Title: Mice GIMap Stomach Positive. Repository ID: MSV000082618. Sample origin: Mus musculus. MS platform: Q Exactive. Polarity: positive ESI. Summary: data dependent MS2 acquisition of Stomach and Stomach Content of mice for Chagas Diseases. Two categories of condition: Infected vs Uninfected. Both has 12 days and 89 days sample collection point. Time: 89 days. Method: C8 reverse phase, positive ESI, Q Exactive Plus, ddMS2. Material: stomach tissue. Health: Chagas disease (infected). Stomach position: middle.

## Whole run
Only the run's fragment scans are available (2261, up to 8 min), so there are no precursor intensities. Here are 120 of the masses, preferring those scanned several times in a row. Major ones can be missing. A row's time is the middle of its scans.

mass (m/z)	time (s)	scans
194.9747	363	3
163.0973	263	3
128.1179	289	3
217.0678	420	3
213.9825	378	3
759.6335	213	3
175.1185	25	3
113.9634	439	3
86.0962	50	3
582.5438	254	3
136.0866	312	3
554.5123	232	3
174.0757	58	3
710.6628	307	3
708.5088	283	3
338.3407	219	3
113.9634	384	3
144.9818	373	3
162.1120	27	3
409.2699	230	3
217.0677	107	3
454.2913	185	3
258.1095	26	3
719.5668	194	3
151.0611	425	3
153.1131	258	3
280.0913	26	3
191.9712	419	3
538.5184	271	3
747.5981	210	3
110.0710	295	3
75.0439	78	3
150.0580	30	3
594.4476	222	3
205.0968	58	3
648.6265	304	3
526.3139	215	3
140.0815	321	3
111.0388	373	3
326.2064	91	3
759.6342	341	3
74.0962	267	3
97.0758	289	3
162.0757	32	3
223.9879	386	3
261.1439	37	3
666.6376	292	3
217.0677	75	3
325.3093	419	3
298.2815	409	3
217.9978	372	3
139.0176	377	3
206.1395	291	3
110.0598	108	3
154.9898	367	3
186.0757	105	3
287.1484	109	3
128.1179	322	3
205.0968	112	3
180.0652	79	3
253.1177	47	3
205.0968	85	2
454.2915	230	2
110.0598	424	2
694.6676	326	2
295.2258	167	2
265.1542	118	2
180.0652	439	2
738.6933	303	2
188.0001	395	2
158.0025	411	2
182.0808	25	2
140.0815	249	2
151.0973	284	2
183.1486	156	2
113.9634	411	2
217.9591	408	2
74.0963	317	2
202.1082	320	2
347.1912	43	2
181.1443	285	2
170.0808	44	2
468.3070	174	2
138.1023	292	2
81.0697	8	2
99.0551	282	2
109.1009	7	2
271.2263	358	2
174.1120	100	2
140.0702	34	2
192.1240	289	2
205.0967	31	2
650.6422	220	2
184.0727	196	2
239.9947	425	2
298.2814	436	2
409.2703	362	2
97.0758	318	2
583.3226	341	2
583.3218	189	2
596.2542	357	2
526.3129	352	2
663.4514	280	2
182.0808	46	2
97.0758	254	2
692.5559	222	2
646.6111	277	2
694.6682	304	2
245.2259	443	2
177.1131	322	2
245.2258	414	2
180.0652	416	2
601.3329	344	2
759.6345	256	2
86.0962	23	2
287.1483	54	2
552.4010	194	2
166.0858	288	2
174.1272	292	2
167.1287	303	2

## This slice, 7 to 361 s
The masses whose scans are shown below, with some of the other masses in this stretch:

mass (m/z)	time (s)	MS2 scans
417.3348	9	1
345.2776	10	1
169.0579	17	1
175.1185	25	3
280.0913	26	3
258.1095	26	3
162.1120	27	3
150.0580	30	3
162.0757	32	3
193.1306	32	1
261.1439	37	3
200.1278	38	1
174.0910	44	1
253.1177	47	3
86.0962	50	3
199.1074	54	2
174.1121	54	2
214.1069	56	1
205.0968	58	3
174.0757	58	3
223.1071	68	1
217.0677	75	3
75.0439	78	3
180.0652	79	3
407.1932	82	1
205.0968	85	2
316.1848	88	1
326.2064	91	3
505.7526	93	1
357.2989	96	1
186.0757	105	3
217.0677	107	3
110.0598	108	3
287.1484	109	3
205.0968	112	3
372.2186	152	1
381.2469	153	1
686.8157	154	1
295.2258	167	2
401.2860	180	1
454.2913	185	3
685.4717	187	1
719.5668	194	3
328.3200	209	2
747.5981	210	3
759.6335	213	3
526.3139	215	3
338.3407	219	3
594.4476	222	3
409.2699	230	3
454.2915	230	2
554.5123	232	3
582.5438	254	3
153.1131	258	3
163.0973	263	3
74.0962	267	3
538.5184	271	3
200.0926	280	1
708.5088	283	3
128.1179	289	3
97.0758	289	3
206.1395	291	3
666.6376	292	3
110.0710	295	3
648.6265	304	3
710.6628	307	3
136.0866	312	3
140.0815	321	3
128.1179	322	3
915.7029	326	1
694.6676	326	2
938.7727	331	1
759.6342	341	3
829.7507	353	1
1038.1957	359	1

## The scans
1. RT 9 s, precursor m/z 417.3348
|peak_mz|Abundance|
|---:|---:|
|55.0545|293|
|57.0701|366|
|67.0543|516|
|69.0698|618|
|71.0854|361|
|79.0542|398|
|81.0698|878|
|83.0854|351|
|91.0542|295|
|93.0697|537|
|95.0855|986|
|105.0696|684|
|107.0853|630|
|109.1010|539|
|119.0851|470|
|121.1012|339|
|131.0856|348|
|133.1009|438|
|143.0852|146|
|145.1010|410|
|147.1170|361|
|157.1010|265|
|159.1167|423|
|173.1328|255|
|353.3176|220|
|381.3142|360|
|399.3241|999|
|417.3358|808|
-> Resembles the [M+H-H2O]+ spectrum of Deoxycholic acid (CC(CCC(=O)O)C1CCC2C3CCC4CC(O)CCC4(C)C3CC(O)C12C, m/z 375.2894); the precursor differs by +C3H6. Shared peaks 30, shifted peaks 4. That gives C27H45O3+. The scaffold is a hypothesis.
Peak assignments: 55.0545 C4H7+; 67.0543 C5H7+; 69.0698 C5H9+; 79.0542 C6H7+; 81.0698 C6H9+; 83.0854 C6H11+; 91.0542 C7H7+; 93.0697 C7H9+; 95.0855 C7H11+; 105.0696 C8H9+; 107.0853 C8H11+; 109.1010 C8H13+; 119.0851 C9H11+; 121.1012 C9H13+; 131.0856 C10H11+; 133.1009 C10H13+; 143.0852 C11H11+; 145.1010 C11H13+; 147.1170 C11H15+; 157.1010 C12H13+; 159.1167 C12H15+; 173.1328 C13H17+; 381.3142 C27H41O+ (2 H2O lost); 399.3241 C27H43O2+ (H2O lost); 417.3358 C27H45O3+ (precursor)

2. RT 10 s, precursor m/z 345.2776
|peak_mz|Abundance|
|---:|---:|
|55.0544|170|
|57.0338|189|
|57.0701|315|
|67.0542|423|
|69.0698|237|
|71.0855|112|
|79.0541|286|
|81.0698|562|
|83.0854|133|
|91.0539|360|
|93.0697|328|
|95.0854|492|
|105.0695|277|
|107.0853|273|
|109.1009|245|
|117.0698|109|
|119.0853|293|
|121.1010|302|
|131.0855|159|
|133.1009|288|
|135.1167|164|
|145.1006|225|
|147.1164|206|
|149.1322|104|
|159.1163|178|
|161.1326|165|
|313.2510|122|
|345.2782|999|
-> Composition C23H37O2+; not identified further. (p = 1.00).
Peak assignments: 55.0544 C4H7+; 57.0338 C3H5O+; 57.0701 C4H9+; 67.0542 C5H7+; 69.0698 C5H9+; 71.0855 C5H11+; 79.0541 C6H7+; 81.0698 C6H9+; 83.0854 C6H11+; 91.0539 C7H7+; 93.0697 C7H9+; 95.0854 C7H11+; 105.0695 C8H9+; 107.0853 C8H11+; 109.1009 C8H13+; 117.0698 C9H9+; 119.0853 C9H11+; 121.1010 C9H13+; 131.0855 C10H11+; 133.1009 C10H13+; 135.1167 C10H15+; 145.1006 C11H13+; 147.1164 C11H15+; 149.1322 C11H17+; 159.1163 C12H15+; 161.1326 C12H17+; 313.2510 C22H33O+ (CH4O lost); 345.2782 C23H37O2+ (precursor)

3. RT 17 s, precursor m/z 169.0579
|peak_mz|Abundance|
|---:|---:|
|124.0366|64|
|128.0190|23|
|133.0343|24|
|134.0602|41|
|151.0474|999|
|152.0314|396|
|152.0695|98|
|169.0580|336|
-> Glutamine, NC(=O)CCC(N)C(=O)O; C5H10N2O3, [M+Na]+. No standard was run. (p = 0.93). Class: Carboxylic acids and derivatives.
Peak assignments: 124.0366 C4H7NNaO2+ (CH3NO lost); 151.0474 C5H8N2NaO2+ (H2O lost); 152.0314 C5H7NNaO3+ (NH3 lost); 169.0580 C5H10N2NaO3+ (precursor)
Structure candidates for C5H10N2O3 [M+Na]+, most likely first: Glutamine, NC(=O)CCC(N)C(=O)O: 0.93; none of these: 0.07

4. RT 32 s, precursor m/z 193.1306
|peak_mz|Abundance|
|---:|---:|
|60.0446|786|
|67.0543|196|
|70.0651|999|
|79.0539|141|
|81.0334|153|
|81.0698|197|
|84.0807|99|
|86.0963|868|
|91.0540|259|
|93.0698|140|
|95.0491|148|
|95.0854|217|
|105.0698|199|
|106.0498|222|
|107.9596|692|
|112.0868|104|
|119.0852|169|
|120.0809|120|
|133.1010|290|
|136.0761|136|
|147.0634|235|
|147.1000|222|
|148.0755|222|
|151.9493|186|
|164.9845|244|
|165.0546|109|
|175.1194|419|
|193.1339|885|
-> Mass differences fit H2O to 175.1194. Fragments with one fitting formula: 106.0498 C3H8NO3+, 95.0854 C7H11+, 86.0963 C5H12N+, 84.0807 C5H10N+, 81.0698 C6H9+, 70.0651 C4H8N+, 67.0543 C5H7+, 60.0446 C2H6NO+. Often a marker: 86.0963 (leucine or isoleucine immonium), 70.0651 (proline immonium); isomers are possible.

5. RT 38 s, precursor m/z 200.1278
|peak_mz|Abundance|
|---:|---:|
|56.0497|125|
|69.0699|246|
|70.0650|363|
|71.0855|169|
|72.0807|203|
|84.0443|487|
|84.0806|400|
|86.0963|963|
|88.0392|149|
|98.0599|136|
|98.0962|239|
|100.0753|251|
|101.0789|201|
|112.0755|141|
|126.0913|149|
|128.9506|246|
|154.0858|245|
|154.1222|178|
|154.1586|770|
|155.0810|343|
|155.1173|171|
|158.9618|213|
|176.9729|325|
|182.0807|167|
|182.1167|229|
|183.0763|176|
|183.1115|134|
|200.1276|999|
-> Composition C10H18NO3+; not identified further. (p = 0.97).
Peak assignments: 56.0497 C3H6N+; 69.0699 C5H9+; 70.0650 C4H8N+; 71.0855 C5H11+; 72.0807 C4H10N+; 84.0443 C4H6NO+; 84.0806 C5H10N+; 86.0963 C5H12N+; 88.0392 C3H6NO2+; 98.0599 C5H8NO+; 98.0962 C6H12N+; 100.0753 C5H10NO+; 112.0755 C6H10NO+ (C4H8O2 lost); 126.0913 C7H12NO+ (C3H6O2 lost); 154.0858 C8H12NO2+ (C2H6O lost); 154.1222 C9H16NO+ (CH2O2 lost); 182.1167 C10H16NO2+ (H2O lost); 200.1276 C10H18NO3+ (precursor)

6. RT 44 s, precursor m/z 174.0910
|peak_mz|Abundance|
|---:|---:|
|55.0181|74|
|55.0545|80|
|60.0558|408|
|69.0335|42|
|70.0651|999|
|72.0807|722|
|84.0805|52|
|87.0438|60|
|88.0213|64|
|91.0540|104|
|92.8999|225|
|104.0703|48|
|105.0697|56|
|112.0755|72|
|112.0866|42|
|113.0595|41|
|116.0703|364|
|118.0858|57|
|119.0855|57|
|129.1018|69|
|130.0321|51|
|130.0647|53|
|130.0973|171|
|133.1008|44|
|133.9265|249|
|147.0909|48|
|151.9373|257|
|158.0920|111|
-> Tentative composition C11H12NO+. This ion alone may not settle the call.

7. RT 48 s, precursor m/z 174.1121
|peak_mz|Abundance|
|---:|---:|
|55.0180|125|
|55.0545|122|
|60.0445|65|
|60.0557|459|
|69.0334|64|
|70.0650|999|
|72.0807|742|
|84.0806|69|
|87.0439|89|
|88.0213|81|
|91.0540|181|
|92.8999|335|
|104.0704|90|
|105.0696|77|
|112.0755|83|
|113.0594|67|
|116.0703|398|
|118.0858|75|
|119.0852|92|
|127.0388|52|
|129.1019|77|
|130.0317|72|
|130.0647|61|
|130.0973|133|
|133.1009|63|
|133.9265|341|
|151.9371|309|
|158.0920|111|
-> Composition C8H16NO3+; not identified further. (p = 0.97).
Peak assignments: 55.0180 C3H3O+; 55.0545 C4H7+; 60.0445 C2H6NO+; 69.0334 C4H5O+; 70.0650 C4H8N+; 72.0807 C4H10N+; 84.0806 C5H10N+ (C3H6O3 lost); 87.0439 C4H7O2+ (C4H9NO lost); 91.0540 C7H7+; 104.0704 C4H10NO2+ (C4H6O lost); 112.0755 C6H10NO+ (C2H6O2 lost); 113.0594 C6H9O2+ (C2H7NO lost); 116.0703 C5H10NO2+ (C3H6O lost); 118.0858 C5H12NO2+ (C3H4O lost)

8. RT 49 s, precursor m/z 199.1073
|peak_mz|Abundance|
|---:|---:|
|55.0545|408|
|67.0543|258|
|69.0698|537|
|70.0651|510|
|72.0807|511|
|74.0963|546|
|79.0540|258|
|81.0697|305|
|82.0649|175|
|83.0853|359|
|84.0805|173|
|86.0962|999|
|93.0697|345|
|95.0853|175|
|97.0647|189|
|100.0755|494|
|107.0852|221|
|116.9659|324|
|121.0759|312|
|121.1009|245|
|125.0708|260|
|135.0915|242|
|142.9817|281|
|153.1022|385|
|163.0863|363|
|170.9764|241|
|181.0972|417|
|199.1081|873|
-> Composition C9H15N2O3+; not identified further. (p = 0.97).
Peak assignments: 55.0545 C4H7+; 67.0543 C5H7+; 69.0698 C5H9+; 70.0651 C4H8N+; 72.0807 C4H10N+; 74.0963 C4H12N+; 79.0540 C6H7+; 81.0697 C6H9+; 82.0649 C5H8N+; 83.0853 C6H11+; 84.0805 C5H10N+; 86.0962 C5H12N+; 93.0697 C7H9+; 95.0853 C7H11+; 97.0647 C6H9O+; 100.0755 C5H10NO+ (C4H5NO2 lost); 107.0852 C8H11+ (CH4N2O3 lost); 121.0759 C7H9N2+ (C2H6O3 lost); 125.0708 C6H9N2O+ (C3H6O2 lost); 135.0915 C8H11N2+ (CH2O2 + H2O lost); 153.1022 C8H13N2O+ (CH2O2 lost); 163.0863 C9H11N2O+ (2 H2O lost); 181.0972 C9H13N2O2+ (H2O lost); 199.1081 C9H15N2O3+ (precursor)

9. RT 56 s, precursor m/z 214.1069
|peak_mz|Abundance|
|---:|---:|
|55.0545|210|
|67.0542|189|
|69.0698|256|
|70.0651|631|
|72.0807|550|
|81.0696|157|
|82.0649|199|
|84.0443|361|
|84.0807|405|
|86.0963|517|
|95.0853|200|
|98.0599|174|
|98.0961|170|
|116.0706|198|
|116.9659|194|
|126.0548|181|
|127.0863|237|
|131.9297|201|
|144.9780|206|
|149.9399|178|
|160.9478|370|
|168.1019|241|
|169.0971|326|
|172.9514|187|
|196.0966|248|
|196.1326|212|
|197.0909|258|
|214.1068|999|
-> Composition C10H16NO4+; not identified further. (p = 1.00).
Peak assignments: 55.0545 C4H7+; 67.0542 C5H7+; 69.0698 C5H9+; 70.0651 C4H8N+; 72.0807 C4H10N+; 81.0696 C6H9+; 82.0649 C5H8N+; 84.0443 C4H6NO+; 84.0807 C5H10N+; 86.0963 C5H12N+; 95.0853 C7H11+; 98.0599 C5H8NO+; 98.0961 C6H12N+; 116.0706 C5H10NO2+ (C5H6O2 lost); 126.0548 C6H8NO2+ (C4H8O2 lost); 168.1019 C9H14NO2+ (CH2O2 lost); 196.0966 C10H14NO3+ (H2O lost); 214.1068 C10H16NO4+ (precursor)

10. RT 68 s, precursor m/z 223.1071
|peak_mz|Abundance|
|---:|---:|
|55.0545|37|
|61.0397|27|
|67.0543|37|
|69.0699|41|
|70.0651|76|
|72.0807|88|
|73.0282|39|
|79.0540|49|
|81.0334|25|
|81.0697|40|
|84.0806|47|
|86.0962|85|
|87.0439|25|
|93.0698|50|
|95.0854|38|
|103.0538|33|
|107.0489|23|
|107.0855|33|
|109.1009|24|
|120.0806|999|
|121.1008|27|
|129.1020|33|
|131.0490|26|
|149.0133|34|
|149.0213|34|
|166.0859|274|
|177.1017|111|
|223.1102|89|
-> Composition C11H15N2O3+; not identified further. (p = 1.00).
Peak assignments: 69.0699 C5H9+; 70.0651 C4H8N+; 72.0807 C4H10N+; 79.0540 C6H7+; 84.0806 C5H10N+; 86.0962 C5H12N+; 93.0698 C7H9+; 120.0806 C8H10N+; 166.0859 C9H12NO2+ (C2H3NO lost); 177.1017 C10H13N2O+ (CH2O2 lost)

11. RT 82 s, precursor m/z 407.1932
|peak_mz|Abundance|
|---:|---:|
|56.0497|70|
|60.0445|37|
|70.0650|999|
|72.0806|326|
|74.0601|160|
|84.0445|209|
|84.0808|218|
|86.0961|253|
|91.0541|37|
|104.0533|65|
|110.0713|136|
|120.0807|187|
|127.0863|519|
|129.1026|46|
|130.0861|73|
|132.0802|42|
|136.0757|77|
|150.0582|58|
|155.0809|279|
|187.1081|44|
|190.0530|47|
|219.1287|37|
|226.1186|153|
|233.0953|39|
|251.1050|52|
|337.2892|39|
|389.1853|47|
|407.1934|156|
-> Fragments with one fitting formula: 155.0809 C7H11N2O2+, 136.0757 C8H10NO+, 130.0861 C6H12NO2+, 127.0863 C6H11N2O+, 120.0807 C8H10N+, 110.0713 C5H8N3+, 86.0961 C5H12N+, 84.0808 C5H10N+, 84.0445 C4H6NO+, 74.0601 C3H8NO+, 72.0806 C4H10N+, 70.0650 C4H8N+, 56.0497 C3H6N+. Often a marker: 120.0807 (phenylalanine immonium), 86.0961 (leucine or isoleucine immonium), 84.0808 (lysine or pipecolate immonium); isomers are possible.

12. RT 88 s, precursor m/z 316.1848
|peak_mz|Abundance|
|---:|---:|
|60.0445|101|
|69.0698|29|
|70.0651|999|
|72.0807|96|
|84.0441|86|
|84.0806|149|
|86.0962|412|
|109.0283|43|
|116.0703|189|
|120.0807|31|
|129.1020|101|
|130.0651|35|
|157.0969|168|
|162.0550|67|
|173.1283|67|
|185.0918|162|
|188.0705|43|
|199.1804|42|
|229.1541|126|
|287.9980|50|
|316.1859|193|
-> [M+H]+ of C14H25N3O5; a weak lead is Ser-Pro-Ile, CCC(C)C(NC(=O)C1CCCN1C(=O)C(N)CO)C(=O)O or something close to it. (p = 0.53).
Peak assignments: 60.0445 C2H6NO+; 70.0651 C4H8N+; 72.0807 C4H10N+; 84.0441 C4H6NO+; 84.0806 C5H10N+; 86.0962 C5H12N+; 109.0283 C6H5O2+; 116.0703 C5H10NO2+; 129.1020 C6H13N2O+; 157.0969 C7H13N2O2+; 162.0550 C9H8NO2+; 173.1283 C8H17N2O2+; 185.0918 C8H13N2O3+; 188.0705 C11H10NO2+; 199.1804 C11H23N2O+; 229.1541 C11H21N2O3+ (C3H5NO2 lost); 316.1859 C14H26N3O5+ (precursor)

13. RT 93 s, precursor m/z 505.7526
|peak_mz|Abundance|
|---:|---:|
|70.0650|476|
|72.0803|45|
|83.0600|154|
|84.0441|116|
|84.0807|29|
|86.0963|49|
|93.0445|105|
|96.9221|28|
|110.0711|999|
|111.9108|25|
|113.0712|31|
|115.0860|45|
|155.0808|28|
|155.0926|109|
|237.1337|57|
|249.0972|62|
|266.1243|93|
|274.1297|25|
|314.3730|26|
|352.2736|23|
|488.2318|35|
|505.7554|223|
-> Fragments with one fitting formula: 155.0926 C6H11N4O+, 110.0711 C5H8N3+, 93.0445 C5H5N2+, 84.0441 C4H6NO+, 83.0600 C4H7N2+, 70.0650 C4H8N+. Often a marker: 110.0711 (histidine immonium), 70.0650 (proline immonium); isomers are possible.

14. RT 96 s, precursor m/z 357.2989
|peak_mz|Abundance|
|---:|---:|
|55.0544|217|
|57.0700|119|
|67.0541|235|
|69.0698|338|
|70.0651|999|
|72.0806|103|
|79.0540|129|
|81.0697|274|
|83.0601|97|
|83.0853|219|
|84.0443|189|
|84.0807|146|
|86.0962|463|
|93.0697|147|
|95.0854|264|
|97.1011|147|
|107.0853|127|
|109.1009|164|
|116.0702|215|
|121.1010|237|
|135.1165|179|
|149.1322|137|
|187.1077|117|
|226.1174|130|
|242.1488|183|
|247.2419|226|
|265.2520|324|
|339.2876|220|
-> Mass differences fit H2O to 339.2876. Fragments with one fitting formula: 149.1322 C11H17+, 135.1165 C10H15+, 121.1010 C9H13+, 116.0702 C5H10NO2+, 109.1009 C8H13+, 107.0853 C8H11+, 97.1011 C7H13+, 95.0854 C7H11+, 93.0697 C7H9+, 86.0962 C5H12N+, 84.0807 C5H10N+, 84.0443 C4H6NO+, 83.0853 C6H11+, 83.0601 C4H7N2+, 81.0697 C6H9+, 79.0540 C6H7+, 72.0806 C4H10N+, 70.0651 C4H8N+, 69.0698 C5H9+, 67.0541 C5H7+, 57.0700 C4H9+, 55.0544 C4H7+. Often a marker: 86.0962 (leucine or isoleucine immonium), 84.0443 (glutamate or glutamine fragment), 70.0651 (proline immonium); isomers are possible.

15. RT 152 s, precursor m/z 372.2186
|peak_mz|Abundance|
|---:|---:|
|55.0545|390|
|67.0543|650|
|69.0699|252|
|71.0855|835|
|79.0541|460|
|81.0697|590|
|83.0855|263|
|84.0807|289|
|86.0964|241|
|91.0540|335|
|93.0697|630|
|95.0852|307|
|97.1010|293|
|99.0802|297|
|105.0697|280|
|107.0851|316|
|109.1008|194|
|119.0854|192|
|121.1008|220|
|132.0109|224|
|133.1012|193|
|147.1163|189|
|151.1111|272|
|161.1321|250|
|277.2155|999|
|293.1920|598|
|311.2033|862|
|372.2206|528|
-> Tentative composition C19H34NO4S+. This ion alone may not settle the call. (p = 0.51).
Peak assignments: 55.0545 C4H7+; 67.0543 C5H7+; 69.0699 C5H9+; 71.0855 C5H11+; 79.0541 C6H7+; 81.0697 C6H9+; 83.0855 C6H11+; 84.0807 C5H10N+; 86.0964 C5H12N+; 91.0540 C7H7+; 93.0697 C7H9+; 95.0852 C7H11+; 97.1010 C7H13+; 99.0802 C6H11O+; 105.0697 C8H9+; 107.0851 C8H11+; 109.1008 C8H13+; 119.0854 C9H11+; 121.1008 C9H13+; 132.0109 C4H6NO2S+; 133.1012 C10H13+; 147.1163 C11H15+; 151.1111 C10H15O+; 161.1321 C12H17+; 277.2155 C18H29O2+ (CH5NO2S lost); 293.1920 C18H29OS+ (CH5NO3 lost); 311.2033 C18H31O2S+ (CH3NO2 lost); 372.2206 C19H34NO4S+ (precursor)

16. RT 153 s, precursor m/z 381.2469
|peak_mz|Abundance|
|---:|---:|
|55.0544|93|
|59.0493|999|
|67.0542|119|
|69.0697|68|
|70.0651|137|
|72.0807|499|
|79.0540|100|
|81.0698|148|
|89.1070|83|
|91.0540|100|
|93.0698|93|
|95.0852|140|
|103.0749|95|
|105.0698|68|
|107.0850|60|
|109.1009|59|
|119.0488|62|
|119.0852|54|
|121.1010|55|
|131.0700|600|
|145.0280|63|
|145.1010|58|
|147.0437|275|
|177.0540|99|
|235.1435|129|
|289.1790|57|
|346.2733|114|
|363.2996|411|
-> Fragments with one fitting formula: 145.1010 C11H13+, 131.0700 C6H11O3+, 121.1010 C9H13+, 119.0852 C9H11+, 109.1009 C8H13+, 107.0850 C8H11+, 105.0698 C8H9+, 103.0749 C5H11O2+, 95.0852 C7H11+, 93.0698 C7H9+, 91.0540 C7H7+, 89.1070 C4H13N2+, 81.0698 C6H9+, 79.0540 C6H7+, 72.0807 C4H10N+, 70.0651 C4H8N+, 69.0697 C5H9+, 67.0542 C5H7+, 59.0493 C3H7O+, 55.0544 C4H7+.

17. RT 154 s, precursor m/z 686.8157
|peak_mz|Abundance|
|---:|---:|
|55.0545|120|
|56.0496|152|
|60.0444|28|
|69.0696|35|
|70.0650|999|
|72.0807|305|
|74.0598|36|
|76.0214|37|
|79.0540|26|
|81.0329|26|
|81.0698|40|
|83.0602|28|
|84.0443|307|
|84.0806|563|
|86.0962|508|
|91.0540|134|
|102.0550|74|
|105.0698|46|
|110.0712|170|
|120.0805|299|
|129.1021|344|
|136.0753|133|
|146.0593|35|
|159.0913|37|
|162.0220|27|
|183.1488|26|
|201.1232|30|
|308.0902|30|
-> Fragments with one fitting formula: 136.0753 C8H10NO+, 129.1021 C6H13N2O+, 120.0805 C8H10N+, 110.0712 C5H8N3+, 102.0550 C4H8NO2+, 91.0540 C7H7+, 86.0962 C5H12N+, 84.0806 C5H10N+, 84.0443 C4H6NO+, 72.0807 C4H10N+, 70.0650 C4H8N+, 56.0496 C3H6N+, 55.0545 C4H7+. Often a marker: 120.0805 (phenylalanine immonium), 110.0712 (histidine immonium), 86.0962 (leucine or isoleucine immonium); isomers are possible.

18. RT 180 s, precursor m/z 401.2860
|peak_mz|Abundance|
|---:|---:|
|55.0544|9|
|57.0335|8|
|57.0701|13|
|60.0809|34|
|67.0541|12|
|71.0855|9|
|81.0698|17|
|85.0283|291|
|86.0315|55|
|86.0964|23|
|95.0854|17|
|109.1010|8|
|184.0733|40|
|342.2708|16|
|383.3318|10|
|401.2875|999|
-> [M+Na]+ of C20H42O6; a weak lead is 2-[2-[2-[2-(2-decoxyethoxy)ethoxy]ethoxy]ethoxy]ethanol, CCCCCCCCCCOCCOCCOCCOCCOCCO or something close to it. (p = 0.55). Class: Organooxygen compounds. This ion alone may not settle the call.
Peak assignments: 57.0701 C4H9+; 67.0541 C5H7+; 81.0698 C6H9+; 85.0283 C4H5O2+; 95.0854 C7H11+; 401.2875 C20H42NaO6+ (precursor)

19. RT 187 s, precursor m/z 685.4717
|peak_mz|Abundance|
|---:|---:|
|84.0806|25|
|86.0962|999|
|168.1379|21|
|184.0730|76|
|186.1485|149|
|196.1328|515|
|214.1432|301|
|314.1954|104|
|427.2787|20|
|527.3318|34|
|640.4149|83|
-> [M+NH4]+ of C35H61N3O9; a weak lead is Enniatin I, CCC(C)C1OC(=O)C(C(C)C)N(C)C(=O)C(C(C)C)OC(=O)C(C(C)C)N(C)C(=O)C(C(C)CC)OC(=O)C(C(C)C)N(C)C1=O or something close to it. (p = 0.52). Class: Peptidomimetics.
Peak assignments: 86.0962 C5H12N+; 186.1485 C10H20NO2+; 196.1328 C11H18NO2+; 214.1432 C11H20NO3+; 314.1954 C16H28NO5+; 640.4149 C33H58N3O9+ (C2H7N lost)

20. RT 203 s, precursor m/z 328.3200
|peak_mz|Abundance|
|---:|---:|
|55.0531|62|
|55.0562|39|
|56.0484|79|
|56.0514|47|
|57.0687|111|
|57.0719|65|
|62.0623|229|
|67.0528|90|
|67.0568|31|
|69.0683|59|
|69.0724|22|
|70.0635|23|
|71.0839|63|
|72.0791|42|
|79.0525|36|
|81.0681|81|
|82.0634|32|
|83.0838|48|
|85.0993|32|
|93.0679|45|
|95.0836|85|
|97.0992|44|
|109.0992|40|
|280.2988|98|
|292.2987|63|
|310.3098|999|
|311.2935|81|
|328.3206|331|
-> [M+H]+ of C20H41NO2; a weak lead is NAE 18:0, CCCCCCCCCCCCCCCCCC(=O)NCCO or something close to it. (p = 0.58).
Peak assignments: 55.0531 C4H7+; 56.0484 C3H6N+; 280.2988 C19H38N+ (CH4O2 lost); 292.2987 C20H38N+ (2 H2O lost); 310.3098 C20H40NO+ (H2O lost); 311.2935 C20H39O2+ (NH3 lost); 328.3206 C20H42NO2+ (precursor)
Structure candidates for C20H41NO2 [M+H]+, most likely first: NAE 18:0, CCCCCCCCCCCCCCCCCC(=O)NCCO: 0.38; none of these: 0.62

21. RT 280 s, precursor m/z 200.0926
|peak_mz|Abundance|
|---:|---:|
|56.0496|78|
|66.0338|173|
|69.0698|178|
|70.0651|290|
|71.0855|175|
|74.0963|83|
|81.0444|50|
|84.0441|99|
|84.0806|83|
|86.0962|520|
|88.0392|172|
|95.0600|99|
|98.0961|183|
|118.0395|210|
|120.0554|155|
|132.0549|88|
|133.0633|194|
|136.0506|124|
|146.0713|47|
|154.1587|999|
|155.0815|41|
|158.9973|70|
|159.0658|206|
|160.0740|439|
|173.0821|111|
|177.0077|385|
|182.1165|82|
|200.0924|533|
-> Tentative composition C10H10N5+. This spectrum alone may not be enough to confirm it.

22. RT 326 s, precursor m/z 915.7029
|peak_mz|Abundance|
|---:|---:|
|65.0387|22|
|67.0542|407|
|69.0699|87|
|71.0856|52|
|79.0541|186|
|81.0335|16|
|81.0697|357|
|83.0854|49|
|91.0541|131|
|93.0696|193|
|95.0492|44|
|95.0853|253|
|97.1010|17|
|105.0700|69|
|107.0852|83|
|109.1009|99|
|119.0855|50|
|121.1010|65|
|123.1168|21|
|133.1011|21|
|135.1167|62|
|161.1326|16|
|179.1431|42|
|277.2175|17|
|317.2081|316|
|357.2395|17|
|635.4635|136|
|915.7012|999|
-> C57H96NaO7+; most likely C57H96O7 as [M+Na]+. No structure assigned. (p = 0.81).
Peak assignments: 65.0387 C5H5+; 67.0542 C5H7+; 69.0699 C5H9+; 71.0856 C5H11+; 79.0541 C6H7+; 81.0697 C6H9+; 83.0854 C6H11+; 91.0541 C7H7+; 93.0696 C7H9+; 95.0492 C6H7O+; 95.0853 C7H11+; 97.1010 C7H13+; 105.0700 C8H9+; 107.0852 C8H11+; 109.1009 C8H13+; 119.0855 C9H11+; 121.1010 C9H13+; 123.1168 C9H15+; 133.1011 C10H13+; 135.1167 C10H15+; 179.1431 C12H19O+; 317.2081 C18H30NaO3+; 357.2395 C21H34NaO3+; 915.7012 C57H96NaO7+ (precursor)

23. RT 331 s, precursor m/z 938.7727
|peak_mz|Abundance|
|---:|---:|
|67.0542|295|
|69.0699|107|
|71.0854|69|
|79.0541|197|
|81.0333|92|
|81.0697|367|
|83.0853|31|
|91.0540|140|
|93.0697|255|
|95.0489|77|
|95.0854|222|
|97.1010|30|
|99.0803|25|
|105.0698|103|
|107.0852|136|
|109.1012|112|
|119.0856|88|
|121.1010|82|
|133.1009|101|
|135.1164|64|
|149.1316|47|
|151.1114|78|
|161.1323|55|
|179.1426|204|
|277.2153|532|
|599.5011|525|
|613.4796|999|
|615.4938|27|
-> Fragments with one fitting formula: 161.1323 C12H17+, 151.1114 C10H15O+, 135.1164 C10H15+, 133.1009 C10H13+, 121.1010 C9H13+, 119.0856 C9H11+, 109.1012 C8H13+, 107.0852 C8H11+, 105.0698 C8H9+, 95.0854 C7H11+, 95.0489 C6H7O+, 93.0697 C7H9+, 91.0540 C7H7+, 81.0697 C6H9+, 81.0333 C5H5O+, 79.0541 C6H7+, 71.0854 C5H11+, 69.0699 C5H9+, 67.0542 C5H7+.

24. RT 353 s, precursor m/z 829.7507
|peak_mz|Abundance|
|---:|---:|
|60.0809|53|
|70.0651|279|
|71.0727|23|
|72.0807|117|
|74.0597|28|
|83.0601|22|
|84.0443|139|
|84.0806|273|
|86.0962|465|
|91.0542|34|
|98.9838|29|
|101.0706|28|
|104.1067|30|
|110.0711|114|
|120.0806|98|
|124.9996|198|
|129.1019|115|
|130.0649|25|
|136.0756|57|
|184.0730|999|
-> Fragments with one fitting formula: 136.0756 C8H10NO+, 129.1019 C6H13N2O+, 120.0806 C8H10N+, 110.0711 C5H8N3+, 86.0962 C5H12N+, 84.0806 C5H10N+, 84.0443 C4H6NO+, 72.0807 C4H10N+, 70.0651 C4H8N+, 60.0809 C3H10N+. Often a marker: 84.0806 (lysine or pipecolate immonium), 70.0651 (proline immonium); isomers are possible.

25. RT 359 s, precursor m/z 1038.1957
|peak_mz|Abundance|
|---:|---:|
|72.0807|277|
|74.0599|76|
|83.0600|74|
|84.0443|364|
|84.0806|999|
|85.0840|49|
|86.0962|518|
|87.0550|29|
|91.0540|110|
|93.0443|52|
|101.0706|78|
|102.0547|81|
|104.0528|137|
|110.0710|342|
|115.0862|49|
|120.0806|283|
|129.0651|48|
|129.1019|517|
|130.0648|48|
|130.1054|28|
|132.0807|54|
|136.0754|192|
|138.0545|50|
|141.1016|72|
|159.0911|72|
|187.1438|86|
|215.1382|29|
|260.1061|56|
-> Fragments with one fitting formula: 159.0911 C10H11N2+, 141.1016 C7H13N2O+, 136.0754 C8H10NO+, 132.0807 C9H10N+, 129.1019 C6H13N2O+, 120.0806 C8H10N+, 110.0710 C5H8N3+, 102.0547 C4H8NO2+, 101.0706 C4H9N2O+, 93.0443 C5H5N2+, 91.0540 C7H7+, 86.0962 C5H12N+, 84.0806 C5H10N+, 84.0443 C4H6NO+, 83.0600 C4H7N2+, 74.0599 C3H8NO+, 72.0807 C4H10N+. Often a marker: 136.0754 (tyrosine immonium), 120.0806 (phenylalanine immonium), 110.0710 (histidine immonium); isomers are possible.

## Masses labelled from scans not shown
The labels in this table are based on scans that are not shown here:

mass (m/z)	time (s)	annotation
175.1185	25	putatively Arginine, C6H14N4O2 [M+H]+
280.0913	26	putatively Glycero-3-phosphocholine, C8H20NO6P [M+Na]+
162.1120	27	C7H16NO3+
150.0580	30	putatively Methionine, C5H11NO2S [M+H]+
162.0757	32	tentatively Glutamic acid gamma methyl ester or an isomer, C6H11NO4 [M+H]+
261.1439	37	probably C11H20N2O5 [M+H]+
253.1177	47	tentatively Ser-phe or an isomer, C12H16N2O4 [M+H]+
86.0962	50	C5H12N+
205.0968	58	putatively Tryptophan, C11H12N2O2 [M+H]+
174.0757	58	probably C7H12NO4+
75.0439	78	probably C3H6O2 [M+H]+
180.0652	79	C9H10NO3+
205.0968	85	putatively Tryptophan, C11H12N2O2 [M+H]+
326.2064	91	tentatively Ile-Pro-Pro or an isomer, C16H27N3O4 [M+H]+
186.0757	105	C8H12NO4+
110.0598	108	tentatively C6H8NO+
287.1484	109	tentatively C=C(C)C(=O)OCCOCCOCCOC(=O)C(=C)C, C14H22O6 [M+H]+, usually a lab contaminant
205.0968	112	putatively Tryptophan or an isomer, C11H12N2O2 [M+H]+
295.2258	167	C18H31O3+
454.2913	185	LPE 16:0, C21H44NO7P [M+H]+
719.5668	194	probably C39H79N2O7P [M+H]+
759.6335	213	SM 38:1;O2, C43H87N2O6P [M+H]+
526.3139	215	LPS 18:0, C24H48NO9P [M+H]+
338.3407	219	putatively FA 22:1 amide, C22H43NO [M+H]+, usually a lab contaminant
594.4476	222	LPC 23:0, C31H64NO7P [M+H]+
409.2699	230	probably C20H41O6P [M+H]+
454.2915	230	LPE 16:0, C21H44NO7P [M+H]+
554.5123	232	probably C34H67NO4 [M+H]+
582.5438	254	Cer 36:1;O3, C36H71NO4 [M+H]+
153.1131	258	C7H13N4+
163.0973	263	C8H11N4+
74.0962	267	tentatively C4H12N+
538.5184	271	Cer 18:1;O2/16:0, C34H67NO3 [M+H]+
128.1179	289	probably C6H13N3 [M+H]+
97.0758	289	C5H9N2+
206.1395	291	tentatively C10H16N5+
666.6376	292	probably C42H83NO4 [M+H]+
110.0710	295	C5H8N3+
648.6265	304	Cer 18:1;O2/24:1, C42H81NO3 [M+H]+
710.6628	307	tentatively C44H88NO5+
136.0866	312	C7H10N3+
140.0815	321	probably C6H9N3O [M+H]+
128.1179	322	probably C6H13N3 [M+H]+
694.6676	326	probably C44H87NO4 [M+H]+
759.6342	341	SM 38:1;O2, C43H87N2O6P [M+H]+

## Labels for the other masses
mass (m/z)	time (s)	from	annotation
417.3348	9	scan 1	C27H45O3+
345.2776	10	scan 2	C23H37O2+
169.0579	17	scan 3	Glutamine, C5H10N2O3 [M+Na]+
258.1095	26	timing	probably [M+H]+ of the molecule that gives 280.0913 (putatively Glycero-3-phosphocholine)
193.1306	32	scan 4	unknown
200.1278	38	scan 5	C10H18NO3+
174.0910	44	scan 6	tentatively C11H12NO+
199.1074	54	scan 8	C9H15N2O3+
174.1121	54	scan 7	C8H16NO3+
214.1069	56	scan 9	C10H16NO4+
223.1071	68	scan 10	C11H15N2O3+
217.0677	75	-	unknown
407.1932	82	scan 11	unknown
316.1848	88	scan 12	tentatively Ser-Pro-Ile or an isomer, C14H25N3O5 [M+H]+
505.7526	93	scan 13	unknown
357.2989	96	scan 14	unknown
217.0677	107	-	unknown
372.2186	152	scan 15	tentatively C19H34NO4S+
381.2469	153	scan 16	unknown
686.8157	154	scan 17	unknown
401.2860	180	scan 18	tentatively 2-[2-[2-[2-(2-decoxyethoxy)ethoxy]ethoxy]ethoxy]ethanol or an isomer, C20H42O6 [M+Na]+, usually a lab contaminant
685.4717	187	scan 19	tentatively Enniatin I or an isomer, C35H61N3O9 [M+NH4]+
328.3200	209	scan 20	tentatively NAE 18:0 or an isomer, C20H41NO2 [M+H]+
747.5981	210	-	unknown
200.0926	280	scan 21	tentatively C10H10N5+
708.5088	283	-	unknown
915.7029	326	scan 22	probably C57H96O7 [M+Na]+
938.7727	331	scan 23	unknown
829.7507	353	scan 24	unknown
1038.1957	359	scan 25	unknown

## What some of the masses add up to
- At 26 s, 2 masses probably come from one molecule, putatively Glycero-3-phosphocholine (C8H20NO6P): 280.0913 [M+Na]+ and 258.1095 [M+H]+.